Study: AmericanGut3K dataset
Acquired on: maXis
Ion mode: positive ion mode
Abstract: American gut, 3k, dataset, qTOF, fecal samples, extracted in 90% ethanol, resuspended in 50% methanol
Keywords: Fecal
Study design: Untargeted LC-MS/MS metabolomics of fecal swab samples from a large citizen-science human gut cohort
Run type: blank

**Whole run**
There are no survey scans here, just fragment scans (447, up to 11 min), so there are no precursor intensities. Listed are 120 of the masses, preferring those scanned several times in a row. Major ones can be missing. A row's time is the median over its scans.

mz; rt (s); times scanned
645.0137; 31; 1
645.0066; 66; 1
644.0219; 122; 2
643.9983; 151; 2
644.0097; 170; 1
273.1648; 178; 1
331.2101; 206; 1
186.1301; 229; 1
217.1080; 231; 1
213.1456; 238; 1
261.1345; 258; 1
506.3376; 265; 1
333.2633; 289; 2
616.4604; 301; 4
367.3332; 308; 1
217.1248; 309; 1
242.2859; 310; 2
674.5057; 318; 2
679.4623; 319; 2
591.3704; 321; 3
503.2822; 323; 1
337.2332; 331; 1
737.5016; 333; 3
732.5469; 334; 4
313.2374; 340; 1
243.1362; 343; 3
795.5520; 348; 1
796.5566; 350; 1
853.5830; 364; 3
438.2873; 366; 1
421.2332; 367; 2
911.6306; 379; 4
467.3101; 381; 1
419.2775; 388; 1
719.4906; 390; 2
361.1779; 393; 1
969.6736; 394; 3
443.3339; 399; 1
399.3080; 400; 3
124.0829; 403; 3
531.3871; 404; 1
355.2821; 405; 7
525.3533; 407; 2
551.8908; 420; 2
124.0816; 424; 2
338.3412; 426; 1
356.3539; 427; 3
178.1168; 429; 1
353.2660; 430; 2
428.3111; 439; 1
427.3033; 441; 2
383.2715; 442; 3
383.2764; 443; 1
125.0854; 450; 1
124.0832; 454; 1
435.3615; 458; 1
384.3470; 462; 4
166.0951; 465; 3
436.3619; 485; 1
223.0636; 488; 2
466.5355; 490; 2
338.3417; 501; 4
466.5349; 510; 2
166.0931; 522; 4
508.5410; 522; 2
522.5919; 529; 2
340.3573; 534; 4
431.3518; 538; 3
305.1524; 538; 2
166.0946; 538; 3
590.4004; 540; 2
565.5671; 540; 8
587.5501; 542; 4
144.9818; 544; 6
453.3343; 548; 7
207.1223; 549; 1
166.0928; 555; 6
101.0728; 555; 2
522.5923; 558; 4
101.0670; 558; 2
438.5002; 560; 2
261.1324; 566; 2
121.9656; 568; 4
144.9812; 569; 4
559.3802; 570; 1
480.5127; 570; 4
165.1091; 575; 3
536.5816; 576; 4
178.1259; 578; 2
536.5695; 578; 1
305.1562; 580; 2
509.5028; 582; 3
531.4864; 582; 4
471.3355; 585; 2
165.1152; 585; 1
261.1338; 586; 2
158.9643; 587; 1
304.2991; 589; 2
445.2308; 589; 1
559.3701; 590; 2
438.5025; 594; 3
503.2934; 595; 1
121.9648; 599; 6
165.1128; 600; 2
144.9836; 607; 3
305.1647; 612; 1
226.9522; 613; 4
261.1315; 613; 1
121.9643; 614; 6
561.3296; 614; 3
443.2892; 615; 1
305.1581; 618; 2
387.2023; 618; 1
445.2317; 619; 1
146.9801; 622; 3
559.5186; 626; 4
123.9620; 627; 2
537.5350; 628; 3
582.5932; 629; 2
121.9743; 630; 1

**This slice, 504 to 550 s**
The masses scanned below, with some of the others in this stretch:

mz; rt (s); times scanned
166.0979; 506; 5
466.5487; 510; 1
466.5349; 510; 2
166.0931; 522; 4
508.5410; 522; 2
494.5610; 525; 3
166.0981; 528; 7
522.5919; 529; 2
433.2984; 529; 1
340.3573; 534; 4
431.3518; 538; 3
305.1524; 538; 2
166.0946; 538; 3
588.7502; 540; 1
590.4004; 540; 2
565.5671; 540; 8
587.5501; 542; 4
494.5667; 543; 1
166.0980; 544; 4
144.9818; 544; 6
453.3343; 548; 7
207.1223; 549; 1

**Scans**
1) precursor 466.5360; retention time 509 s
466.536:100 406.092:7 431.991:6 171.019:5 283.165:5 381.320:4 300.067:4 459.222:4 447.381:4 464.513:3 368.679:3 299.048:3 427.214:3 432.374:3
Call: Tentative composition C32H68N+. This scan alone may not settle the call.

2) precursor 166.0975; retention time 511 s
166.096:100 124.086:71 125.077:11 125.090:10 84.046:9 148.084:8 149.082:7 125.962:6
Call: Likely formula C8H11N3O ([M+H]+, ion C8H12N3O+). This scan alone may not settle the call.
Peak assignments: 124.086: C6H10N3+ | 166.096: precursor

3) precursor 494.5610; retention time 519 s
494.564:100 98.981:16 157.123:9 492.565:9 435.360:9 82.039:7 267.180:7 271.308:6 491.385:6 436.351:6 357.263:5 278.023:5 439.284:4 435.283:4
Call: Low-mass fragments fit 157.123 C9H17O2+, 82.039 C3H4N3+.

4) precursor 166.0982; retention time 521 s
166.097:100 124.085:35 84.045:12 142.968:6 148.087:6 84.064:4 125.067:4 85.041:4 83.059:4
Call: Precursor loses H2O to 148.087. Low-mass fragments fit 84.045 C4H6NO+, 83.059 C4H7N2+. Possible markers: 84.045 (glutamate or glutamine fragment).

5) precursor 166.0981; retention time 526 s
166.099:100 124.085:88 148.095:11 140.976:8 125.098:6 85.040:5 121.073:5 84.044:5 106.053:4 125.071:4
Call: Low-mass fragments fit 85.040 C3H5N2O+, 84.044 C4H6NO+.

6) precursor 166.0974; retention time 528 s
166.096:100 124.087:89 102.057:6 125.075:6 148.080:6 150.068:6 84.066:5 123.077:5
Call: Likely formula C8H11N3O ([M+H]+, ion C8H12N3O+). This scan alone may not settle the call.
Peak assignments: 124.087: C6H10N3+ | 166.096: precursor

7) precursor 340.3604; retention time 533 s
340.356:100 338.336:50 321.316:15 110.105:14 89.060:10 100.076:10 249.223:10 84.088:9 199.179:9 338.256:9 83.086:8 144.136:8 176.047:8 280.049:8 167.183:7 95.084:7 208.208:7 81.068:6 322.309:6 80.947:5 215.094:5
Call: Low-mass fragments fit 100.076 C5H10NO+, 89.060 C4H9O2+, 83.086 C6H11+. Possible markers: 89.060 (polyethylene glycol unit).

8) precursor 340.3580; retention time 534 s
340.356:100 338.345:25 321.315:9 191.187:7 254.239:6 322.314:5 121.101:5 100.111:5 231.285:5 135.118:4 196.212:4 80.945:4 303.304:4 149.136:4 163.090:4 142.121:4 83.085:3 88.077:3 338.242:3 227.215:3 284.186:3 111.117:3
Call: Tentative composition C22H46NO+. This scan alone may not settle the call.

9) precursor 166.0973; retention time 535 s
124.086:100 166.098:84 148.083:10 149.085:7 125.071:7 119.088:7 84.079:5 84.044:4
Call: Tentative composition C8H12N3O+. This scan alone may not settle the call.

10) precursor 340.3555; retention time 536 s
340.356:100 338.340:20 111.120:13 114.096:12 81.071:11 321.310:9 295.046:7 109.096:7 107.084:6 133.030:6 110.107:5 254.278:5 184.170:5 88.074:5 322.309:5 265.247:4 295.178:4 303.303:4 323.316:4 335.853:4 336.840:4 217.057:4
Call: The ion is C22H46NO+. This scan alone may not settle the call.

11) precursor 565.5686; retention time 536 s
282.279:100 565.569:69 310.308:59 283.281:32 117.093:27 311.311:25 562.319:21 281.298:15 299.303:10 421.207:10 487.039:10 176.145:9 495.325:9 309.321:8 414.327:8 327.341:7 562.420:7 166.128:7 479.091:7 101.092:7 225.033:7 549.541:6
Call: Tentative composition C36H73N2O2+.
Structure candidates for C36H72N2O2 [M+H]+, most likely first: N-[2-(hexadecanoylamino)ethyl]octadecanamide, CCCCCCCCCCCCCCCCCC(=O)NCCNC(=O)CCCCCCCCCCCCCCC: 0.17 | other: 0.83
Peak assignments: 282.279: C18H36NO+ | 299.303: C18H39N2O+ | 310.308: C20H40NO+ | 565.569: precursor

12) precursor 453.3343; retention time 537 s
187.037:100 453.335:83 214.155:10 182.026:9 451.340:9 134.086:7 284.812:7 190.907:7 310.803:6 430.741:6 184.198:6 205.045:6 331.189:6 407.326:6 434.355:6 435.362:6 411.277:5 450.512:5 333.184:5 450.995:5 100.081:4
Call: Tentative composition C30H45O3+. This scan alone may not settle the call.

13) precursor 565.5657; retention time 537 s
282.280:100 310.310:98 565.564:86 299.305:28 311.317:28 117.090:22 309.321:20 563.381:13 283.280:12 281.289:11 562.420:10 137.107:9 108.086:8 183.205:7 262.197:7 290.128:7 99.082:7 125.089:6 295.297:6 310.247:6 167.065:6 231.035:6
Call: Tentative composition C36H73N2O2+.
Structure candidates for C36H72N2O2 [M+H]+, most likely first: N-[2-(hexadecanoylamino)ethyl]octadecanamide, CCCCCCCCCCCCCCCCCC(=O)NCCNC(=O)CCCCCCCCCCCCCCC: 0.31 | N-[4-(hexadecanoylamino)butyl]hexadecanamide, CCCCCCCCCCCCCCCC(=O)NCCCCNC(=O)CCCCCCCCCCCCCCC: 0.06 | other: 0.63
Peak assignments: 137.107: C8H13N2+ | 282.280: C18H36NO+ | 295.297: C20H39O+ | 299.305: C18H39N2O+ | 310.310: C20H40NO+ | 565.564: precursor

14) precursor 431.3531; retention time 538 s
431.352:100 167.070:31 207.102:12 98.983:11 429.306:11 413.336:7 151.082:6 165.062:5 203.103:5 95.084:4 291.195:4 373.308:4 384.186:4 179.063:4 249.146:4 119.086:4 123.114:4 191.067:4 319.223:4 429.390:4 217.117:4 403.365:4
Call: Tentative composition C28H47O3+.

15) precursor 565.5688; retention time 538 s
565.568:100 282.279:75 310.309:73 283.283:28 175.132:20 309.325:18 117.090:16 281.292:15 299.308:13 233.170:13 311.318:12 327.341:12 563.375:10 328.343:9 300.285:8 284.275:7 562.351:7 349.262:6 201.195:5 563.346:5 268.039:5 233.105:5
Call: Likely formula C36H72N2O2 ([M+H]+, ion C36H73N2O2+). This scan alone may not settle the call.
Structure candidates for C36H72N2O2 [M+H]+, most likely first: N-[2-(hexadecanoylamino)ethyl]octadecanamide, CCCCCCCCCCCCCCCCCC(=O)NCCNC(=O)CCCCCCCCCCCCCCC: 0.22 | N-[4-(hexadecanoylamino)butyl]hexadecanamide, CCCCCCCCCCCCCCCC(=O)NCCCCNC(=O)CCCCCCCCCCCCCCC: 0.18 | other: 0.60
Peak assignments: 201.195: C11H25N2O+ | 282.279: C18H36NO+ | 309.325: C20H41N2+ | 310.309: C20H40NO+ | 565.568: precursor

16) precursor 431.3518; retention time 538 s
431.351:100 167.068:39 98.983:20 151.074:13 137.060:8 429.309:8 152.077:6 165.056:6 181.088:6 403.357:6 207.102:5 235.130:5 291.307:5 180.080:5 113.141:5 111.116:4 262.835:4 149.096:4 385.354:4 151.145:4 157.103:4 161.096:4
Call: Tentative composition C28H47O3+.

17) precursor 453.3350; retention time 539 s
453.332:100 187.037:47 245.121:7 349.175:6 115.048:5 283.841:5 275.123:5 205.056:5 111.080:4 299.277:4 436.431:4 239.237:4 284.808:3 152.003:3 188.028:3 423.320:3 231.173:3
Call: Tentative composition C30H45O3+. This scan alone may not settle the call.

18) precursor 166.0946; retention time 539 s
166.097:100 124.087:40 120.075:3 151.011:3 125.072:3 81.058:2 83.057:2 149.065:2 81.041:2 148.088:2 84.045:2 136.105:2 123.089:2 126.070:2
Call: Likely formula C8H11N3O ([M+H]+, ion C8H12N3O+).
Peak assignments: 84.045: C4H6NO+ | 124.087: C6H10N3+ | 125.072: C6H9N2O+ | 148.088: C8H10N3+ | 166.097: precursor

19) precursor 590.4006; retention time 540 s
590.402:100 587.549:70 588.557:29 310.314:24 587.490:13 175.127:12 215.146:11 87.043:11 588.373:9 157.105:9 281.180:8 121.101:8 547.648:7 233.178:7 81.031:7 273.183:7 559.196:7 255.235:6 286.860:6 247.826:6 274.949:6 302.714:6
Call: Tentative composition C32H57NNaO7+. This ion alone may not settle the call.

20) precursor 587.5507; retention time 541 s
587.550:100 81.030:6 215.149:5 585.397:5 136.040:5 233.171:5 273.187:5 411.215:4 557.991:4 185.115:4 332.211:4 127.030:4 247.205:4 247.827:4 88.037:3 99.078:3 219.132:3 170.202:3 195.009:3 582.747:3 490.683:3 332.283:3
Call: Comes out with scan 15, and together they fit one molecule, C36H72N2O2, as [M+H]+ there and [M+Na]+ here. So this ion is probably C36H72N2NaO2+.

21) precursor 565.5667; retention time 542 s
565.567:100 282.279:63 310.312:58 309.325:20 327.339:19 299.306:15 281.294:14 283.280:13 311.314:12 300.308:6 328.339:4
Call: Tentative composition C36H73N2O2+. This scan alone may not settle the call.
Structure candidates for C36H72N2O2 [M+H]+, most likely first: N-[2-(hexadecanoylamino)ethyl]octadecanamide, CCCCCCCCCCCCCCCCCC(=O)NCCNC(=O)CCCCCCCCCCCCCCC: 0.22 | N-[4-(hexadecanoylamino)butyl]hexadecanamide, CCCCCCCCCCCCCCCC(=O)NCCCCNC(=O)CCCCCCCCCCCCCCC: 0.09 | other: 0.69
Peak assignments: 281.294: C18H37N2+ | 282.279: C18H36NO+ | 299.306: C18H39N2O+ | 309.325: C20H41N2+ | 565.567: precursor

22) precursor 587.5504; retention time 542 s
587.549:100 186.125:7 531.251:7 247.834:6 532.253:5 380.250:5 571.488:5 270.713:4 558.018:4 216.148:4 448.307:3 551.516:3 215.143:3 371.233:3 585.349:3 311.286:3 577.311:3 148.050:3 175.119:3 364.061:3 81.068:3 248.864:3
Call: Elutes with scan 15, and together they fit one molecule, C36H72N2O2, as [M+H]+ there and [M+Na]+ here. So this ion is probably C36H72N2NaO2+.

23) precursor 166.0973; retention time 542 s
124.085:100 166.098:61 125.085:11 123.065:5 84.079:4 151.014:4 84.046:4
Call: The ion is C8H12N3O+. This scan alone may not settle the call. Much of the strong signal is not assigned to this ion.

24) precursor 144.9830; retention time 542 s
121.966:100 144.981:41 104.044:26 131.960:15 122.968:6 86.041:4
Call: Tentative composition C5H2N2NaS+. This scan alone may not settle the call. Much of the strong signal is not assigned to this ion.

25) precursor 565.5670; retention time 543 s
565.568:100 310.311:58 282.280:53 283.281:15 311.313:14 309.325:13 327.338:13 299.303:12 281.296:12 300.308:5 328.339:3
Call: Likely N-[2-(hexadecanoylamino)ethyl]octadecanamide, CCCCCCCCCCCCCCCCCC(=O)NCCNC(=O)CCCCCCCCCCCCCCC or a close isomer (C36H72N2O2, [M+H]+). Class: Fatty Acyls.
Peak assignments: 281.296: C18H37N2+ | 282.280: C18H36NO+ | 309.325: C20H41N2+ | 310.311: C20H40NO+ | 327.338: C20H43N2O+ | 565.568: precursor

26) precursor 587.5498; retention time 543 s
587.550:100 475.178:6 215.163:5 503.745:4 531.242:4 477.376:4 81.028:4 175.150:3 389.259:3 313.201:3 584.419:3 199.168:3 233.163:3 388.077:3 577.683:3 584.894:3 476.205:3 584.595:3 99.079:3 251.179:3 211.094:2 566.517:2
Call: Comes out with scan 25, and the two masses fit one molecule, C36H72N2O2, as [M+H]+ there and [M+Na]+ here. So this ion is probably C36H72N2NaO2+.

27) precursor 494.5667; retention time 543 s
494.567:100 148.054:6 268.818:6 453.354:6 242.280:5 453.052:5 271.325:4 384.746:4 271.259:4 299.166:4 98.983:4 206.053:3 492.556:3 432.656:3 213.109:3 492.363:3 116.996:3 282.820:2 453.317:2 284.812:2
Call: Tentative composition C34H72N+. This scan alone may not settle the call.

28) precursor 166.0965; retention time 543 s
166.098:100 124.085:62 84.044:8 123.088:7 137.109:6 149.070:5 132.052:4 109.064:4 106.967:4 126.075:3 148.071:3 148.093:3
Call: The ion is C8H12N3O+. This scan alone may not settle the call.

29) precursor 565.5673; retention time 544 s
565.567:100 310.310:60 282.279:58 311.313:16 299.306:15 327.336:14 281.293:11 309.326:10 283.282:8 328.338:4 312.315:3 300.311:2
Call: Likely N-[2-(hexadecanoylamino)ethyl]octadecanamide, CCCCCCCCCCCCCCCCCC(=O)NCCNC(=O)CCCCCCCCCCCCCCC or a close isomer (C36H72N2O2, [M+H]+). Class: Fatty Acyls.
Peak assignments: 281.293: C18H37N2+ | 282.279: C18H36NO+ | 299.306: C18H39N2O+ | 309.326: C20H41N2+ | 310.310: C20H40NO+ | 327.336: C20H43N2O+ | 565.567: precursor

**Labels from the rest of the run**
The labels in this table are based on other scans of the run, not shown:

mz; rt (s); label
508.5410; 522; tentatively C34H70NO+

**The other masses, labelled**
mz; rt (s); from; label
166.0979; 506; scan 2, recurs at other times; probably C8H11N3O [M+H]+ (perhaps background, or a peak's tail)
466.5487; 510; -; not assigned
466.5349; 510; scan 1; tentatively C32H68N+
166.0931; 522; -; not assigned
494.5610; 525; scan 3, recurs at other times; not assigned (perhaps background, or a peak's tail)
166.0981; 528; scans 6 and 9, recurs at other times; probably C8H11N3O [M+H]+ (perhaps background, or a peak's tail)
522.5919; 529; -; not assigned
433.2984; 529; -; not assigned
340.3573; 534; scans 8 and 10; tentatively C22H46NO+
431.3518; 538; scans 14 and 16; tentatively C28H47O3+
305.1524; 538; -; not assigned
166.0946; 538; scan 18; probably C8H11N3O [M+H]+
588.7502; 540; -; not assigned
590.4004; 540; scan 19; tentatively C32H57NNaO7+
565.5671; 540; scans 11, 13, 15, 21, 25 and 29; likely N-[2-(hexadecanoylamino)ethyl]octadecanamide or an isomer, C36H72N2O2 [M+H]+, usually a lab contaminant
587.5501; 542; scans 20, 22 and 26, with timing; probably [M+Na]+ of the molecule that gives 565.5671 (likely N-[2-(hexadecanoylamino)ethyl]octadecanamide or an isomer), usually a lab contaminant
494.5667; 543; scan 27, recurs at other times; tentatively C34H72N+ (perhaps background, or a peak's tail)
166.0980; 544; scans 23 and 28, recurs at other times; probably C8H12N3O+ (the spectrum may be mixed) (perhaps background, or a peak's tail)
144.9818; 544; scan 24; tentatively C5H2N2NaS+ (the spectrum may be mixed)
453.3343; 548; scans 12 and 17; tentatively C30H45O3+
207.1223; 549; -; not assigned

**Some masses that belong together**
- At 540 s, 2 masses probably come from one molecule, likely N-[2-(hexadecanoylamino)ethyl]octadecanamide or an isomer (C36H72N2O2), usually a lab contaminant: 565.5671 [M+H]+ and 587.5501 [M+Na]+.